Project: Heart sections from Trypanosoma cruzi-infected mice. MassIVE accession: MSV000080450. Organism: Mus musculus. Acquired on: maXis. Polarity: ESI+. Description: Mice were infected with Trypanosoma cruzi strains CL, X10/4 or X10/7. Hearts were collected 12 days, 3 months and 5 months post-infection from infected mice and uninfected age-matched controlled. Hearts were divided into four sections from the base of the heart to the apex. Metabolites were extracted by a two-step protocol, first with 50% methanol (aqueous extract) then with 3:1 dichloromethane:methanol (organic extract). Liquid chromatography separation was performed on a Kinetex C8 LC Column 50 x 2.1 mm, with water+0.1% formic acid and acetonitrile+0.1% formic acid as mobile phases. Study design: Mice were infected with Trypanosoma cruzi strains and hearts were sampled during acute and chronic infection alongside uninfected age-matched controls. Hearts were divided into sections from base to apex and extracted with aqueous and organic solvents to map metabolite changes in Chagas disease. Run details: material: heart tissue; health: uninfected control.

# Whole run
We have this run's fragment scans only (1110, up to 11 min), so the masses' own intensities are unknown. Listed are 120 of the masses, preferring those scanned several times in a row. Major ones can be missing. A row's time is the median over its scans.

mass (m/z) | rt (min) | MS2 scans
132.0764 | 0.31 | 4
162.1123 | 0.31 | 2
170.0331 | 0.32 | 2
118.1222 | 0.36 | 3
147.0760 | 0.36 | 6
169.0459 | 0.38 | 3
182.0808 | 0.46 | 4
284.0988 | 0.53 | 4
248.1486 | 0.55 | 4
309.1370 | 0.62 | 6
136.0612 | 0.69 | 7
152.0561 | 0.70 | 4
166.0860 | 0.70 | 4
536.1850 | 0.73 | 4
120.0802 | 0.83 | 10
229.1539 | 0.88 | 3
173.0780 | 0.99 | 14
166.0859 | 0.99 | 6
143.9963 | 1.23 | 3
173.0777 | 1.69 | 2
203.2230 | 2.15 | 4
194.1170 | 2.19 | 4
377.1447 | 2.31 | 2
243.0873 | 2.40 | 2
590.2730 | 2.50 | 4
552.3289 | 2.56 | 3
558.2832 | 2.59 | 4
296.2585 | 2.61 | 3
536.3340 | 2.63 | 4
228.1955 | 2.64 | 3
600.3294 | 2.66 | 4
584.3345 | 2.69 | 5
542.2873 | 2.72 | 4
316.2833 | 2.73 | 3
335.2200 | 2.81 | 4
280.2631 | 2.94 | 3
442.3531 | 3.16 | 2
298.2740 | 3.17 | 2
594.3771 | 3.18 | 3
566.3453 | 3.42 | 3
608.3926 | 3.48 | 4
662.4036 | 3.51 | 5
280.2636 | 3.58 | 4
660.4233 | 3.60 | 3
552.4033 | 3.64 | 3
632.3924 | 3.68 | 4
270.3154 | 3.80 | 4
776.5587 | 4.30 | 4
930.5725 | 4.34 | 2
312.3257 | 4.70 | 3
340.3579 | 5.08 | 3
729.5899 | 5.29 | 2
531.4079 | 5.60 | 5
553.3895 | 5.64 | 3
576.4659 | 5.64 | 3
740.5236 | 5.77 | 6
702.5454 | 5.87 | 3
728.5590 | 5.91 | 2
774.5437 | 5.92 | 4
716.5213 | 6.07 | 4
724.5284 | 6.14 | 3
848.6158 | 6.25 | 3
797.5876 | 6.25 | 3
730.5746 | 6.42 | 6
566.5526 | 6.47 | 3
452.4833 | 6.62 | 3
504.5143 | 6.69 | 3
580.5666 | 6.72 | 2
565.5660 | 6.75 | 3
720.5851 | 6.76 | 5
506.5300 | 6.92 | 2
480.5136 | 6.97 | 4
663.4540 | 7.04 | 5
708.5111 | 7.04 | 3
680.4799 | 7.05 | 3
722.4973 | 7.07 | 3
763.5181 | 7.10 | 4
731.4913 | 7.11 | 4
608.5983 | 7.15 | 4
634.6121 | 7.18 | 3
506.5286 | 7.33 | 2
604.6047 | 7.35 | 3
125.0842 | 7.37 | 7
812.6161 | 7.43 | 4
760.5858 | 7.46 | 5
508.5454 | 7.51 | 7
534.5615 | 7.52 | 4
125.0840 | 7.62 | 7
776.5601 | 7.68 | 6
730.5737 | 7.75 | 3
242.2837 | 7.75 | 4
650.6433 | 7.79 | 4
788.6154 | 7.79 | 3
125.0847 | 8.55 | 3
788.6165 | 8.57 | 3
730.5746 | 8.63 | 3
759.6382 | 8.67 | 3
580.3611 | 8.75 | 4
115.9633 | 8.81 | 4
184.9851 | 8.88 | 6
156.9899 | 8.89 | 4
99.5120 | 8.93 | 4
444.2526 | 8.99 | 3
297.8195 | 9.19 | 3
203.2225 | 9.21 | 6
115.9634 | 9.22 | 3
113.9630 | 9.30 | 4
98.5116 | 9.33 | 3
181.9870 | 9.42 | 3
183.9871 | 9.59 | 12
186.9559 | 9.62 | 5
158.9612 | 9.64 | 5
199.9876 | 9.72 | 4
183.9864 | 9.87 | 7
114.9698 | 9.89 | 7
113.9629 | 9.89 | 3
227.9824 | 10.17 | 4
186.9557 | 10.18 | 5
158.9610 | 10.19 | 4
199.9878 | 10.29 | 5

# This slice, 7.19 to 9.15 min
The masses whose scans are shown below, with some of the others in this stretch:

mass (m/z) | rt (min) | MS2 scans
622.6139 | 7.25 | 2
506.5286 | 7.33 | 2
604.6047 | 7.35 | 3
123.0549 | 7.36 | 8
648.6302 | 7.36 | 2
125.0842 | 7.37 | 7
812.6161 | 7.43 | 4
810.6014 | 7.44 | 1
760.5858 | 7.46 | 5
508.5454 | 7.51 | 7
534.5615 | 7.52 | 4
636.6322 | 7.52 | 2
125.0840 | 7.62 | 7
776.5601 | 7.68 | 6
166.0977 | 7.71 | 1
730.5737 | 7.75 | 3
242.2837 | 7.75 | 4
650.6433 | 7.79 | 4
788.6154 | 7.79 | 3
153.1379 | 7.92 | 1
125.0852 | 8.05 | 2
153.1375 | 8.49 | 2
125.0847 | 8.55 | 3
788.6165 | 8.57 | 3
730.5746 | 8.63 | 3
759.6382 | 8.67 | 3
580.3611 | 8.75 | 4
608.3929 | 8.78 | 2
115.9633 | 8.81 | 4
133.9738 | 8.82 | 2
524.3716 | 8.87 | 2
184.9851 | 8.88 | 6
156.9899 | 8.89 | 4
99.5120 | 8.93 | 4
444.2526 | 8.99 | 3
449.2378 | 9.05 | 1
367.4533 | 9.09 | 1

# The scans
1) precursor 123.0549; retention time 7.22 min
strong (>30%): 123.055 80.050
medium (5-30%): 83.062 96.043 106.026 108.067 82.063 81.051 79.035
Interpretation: [M+H]+ of C6H6N2O, probably Nicotinamide, NC(=O)c1cccnc1. Likely class: Pyridines and derivatives. This scan alone may not settle the call.
Structure candidates for C6H6N2O [M+H]+, most likely first: Nicotinamide, NC(=O)c1cccnc1 (83%) | Isonicotinamide, NC(=O)c1ccncc1 (5%) | other (12%)
Peak formulas, by exact mass: 80.050 = C5H6N+ (HNCO lost) | 96.043 = C5H6NO+ (HCN lost) | 123.055 = precursor

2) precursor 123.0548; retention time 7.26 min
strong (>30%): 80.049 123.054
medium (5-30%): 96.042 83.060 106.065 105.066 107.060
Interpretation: [M+H]+ of C6H6N2O, probably Nicotinamide, NC(=O)c1cccnc1. Likely class: Pyridines and derivatives.
Structure candidates for C6H6N2O [M+H]+, most likely first: Nicotinamide, NC(=O)c1cccnc1 (87%) | Isonicotinamide, NC(=O)c1ccncc1 (6%) | other (7%)
Peak formulas, by exact mass: 80.049 = C5H6N+ (HNCO lost) | 123.054 = precursor

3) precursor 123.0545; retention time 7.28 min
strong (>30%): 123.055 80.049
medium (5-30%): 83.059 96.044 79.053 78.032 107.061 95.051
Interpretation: [M+H]+ of C6H6N2O, probably Nicotinamide, NC(=O)c1cccnc1. Likely class: Pyridines and derivatives.
Structure candidates for C6H6N2O [M+H]+, most likely first: Nicotinamide, NC(=O)c1cccnc1 (83%) | other (17%)
Peak formulas, by exact mass: 80.049 = C5H6N+ (HNCO lost) | 96.044 = C5H6NO+ (HCN lost) | 123.055 = precursor

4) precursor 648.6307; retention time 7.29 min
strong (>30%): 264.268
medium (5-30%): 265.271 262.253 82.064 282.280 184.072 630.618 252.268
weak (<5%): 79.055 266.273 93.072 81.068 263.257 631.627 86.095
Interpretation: Ion formula probably C42H82NO3+. This scan alone may not settle the call.

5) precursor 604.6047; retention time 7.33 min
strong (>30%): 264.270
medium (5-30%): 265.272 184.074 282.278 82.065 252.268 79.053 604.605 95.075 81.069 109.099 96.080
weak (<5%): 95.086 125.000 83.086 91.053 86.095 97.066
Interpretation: The ion is C40H78NO2+.

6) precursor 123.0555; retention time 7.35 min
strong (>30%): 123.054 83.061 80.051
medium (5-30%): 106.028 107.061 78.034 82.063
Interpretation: The ion is C6H7N2O+. This scan alone may not settle the call.

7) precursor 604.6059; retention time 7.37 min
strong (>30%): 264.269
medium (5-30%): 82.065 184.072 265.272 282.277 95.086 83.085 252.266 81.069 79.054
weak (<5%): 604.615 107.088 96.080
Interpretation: Fragments with one fitting formula: 95.086 C7H11+, 83.085 C6H11+, 82.065 C5H8N+, 81.069 C6H9+, 79.054 C6H7+. No confident formula. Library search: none.

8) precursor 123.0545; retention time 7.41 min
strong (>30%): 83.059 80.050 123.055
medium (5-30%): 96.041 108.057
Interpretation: Ion formula probably C6H7N2O+. This scan alone may not settle the call.

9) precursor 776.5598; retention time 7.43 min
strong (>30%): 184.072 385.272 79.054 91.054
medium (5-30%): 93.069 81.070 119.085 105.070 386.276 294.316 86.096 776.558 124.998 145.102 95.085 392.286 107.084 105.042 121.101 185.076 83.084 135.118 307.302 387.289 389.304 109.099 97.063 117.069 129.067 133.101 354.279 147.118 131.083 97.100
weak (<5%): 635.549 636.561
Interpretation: Ion formula probably C45H79NO7P+. Likely class: Glycerophospholipids.
Peak formulas, by exact mass: 79.054 = C6H7+ | 81.070 = C6H9+ | 83.084 = C6H11+ | 86.096 = C5H12N+ | 91.054 = C7H7+ | 93.069 = C7H9+ | 95.085 = C7H11+ | 97.100 = C7H13+ | 105.070 = C8H9+ | 117.069 = C9H9+ | 119.085 = C9H11+ | 121.101 = C9H13+ | 133.101 = C10H13+ | 385.272 = C25H37O3+ | 635.549 = C40H76O3P+ (C5H3NO4 lost) | 776.558 = precursor

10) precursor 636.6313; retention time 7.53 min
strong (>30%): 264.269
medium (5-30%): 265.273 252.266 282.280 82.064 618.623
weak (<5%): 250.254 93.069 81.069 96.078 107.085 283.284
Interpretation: Ion formula probably C41H82NO3+. This scan alone may not settle the call.

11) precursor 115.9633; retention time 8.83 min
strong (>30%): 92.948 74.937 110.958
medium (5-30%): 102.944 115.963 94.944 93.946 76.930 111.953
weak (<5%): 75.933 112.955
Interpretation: Reads as inorganic or metal-containing ion.

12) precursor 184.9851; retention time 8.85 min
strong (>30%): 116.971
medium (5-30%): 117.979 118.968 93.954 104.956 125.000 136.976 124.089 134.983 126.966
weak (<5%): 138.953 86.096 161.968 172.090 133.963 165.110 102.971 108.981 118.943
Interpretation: Reads as inorganic or metal-containing ion.

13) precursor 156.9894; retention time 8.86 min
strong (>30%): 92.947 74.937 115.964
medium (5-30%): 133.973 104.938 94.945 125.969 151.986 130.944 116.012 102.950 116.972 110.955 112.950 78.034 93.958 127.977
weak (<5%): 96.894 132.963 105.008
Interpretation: Reads as inorganic or metal-containing ion.

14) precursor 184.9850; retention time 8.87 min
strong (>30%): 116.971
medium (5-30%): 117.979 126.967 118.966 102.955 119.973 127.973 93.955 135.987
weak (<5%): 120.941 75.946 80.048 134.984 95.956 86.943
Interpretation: Reads as inorganic or metal-containing ion.

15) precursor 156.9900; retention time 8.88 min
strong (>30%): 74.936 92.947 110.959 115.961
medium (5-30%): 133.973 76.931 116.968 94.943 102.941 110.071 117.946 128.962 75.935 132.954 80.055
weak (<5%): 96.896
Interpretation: Reads as inorganic or metal-containing ion.

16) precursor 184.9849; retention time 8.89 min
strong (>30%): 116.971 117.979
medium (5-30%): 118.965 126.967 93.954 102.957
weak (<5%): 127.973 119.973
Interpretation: Reads as inorganic or metal-containing ion.

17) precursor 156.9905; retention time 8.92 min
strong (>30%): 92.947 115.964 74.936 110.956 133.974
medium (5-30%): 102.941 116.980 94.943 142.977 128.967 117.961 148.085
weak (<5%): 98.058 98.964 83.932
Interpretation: Reads as inorganic or metal-containing ion.

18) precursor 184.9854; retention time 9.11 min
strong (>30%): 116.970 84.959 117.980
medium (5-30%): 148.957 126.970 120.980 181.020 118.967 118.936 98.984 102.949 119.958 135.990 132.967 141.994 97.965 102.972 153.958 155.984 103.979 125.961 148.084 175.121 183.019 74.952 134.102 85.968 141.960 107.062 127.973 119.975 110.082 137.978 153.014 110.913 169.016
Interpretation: Reads as inorganic or metal-containing ion.

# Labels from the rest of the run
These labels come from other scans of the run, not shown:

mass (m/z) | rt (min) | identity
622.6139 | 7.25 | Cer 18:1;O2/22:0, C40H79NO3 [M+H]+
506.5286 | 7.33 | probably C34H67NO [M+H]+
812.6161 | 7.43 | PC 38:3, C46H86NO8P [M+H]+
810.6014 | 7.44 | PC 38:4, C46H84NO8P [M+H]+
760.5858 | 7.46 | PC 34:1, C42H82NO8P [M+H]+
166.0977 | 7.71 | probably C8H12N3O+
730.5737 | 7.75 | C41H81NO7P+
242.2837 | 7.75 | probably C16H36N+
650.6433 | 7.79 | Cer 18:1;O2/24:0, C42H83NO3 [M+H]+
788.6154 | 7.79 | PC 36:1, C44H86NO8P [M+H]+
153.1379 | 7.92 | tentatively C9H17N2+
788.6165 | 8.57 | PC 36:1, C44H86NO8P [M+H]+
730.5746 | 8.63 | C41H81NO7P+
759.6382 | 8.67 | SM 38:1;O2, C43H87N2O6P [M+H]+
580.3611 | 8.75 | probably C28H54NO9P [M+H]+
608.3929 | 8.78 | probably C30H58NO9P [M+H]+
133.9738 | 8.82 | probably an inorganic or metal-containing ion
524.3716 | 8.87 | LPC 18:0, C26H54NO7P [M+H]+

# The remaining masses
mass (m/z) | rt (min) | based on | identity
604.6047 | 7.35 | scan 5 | probably C40H78NO2+
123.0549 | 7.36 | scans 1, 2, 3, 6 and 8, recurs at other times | likely Nicotinamide, C6H6N2O [M+H]+ (perhaps background, or a peak's tail)
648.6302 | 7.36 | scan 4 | tentatively C42H82NO3+
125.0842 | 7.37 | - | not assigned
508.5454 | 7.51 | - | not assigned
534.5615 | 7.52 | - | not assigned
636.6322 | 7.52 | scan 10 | tentatively C41H82NO3+
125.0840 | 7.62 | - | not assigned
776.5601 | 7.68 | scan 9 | tentatively C45H79NO7P+
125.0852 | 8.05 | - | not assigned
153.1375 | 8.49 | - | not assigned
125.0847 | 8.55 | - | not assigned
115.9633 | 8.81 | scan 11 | probably an inorganic or metal-containing ion
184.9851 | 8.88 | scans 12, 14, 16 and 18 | probably an inorganic or metal-containing ion
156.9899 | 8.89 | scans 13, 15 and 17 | probably an inorganic or metal-containing ion
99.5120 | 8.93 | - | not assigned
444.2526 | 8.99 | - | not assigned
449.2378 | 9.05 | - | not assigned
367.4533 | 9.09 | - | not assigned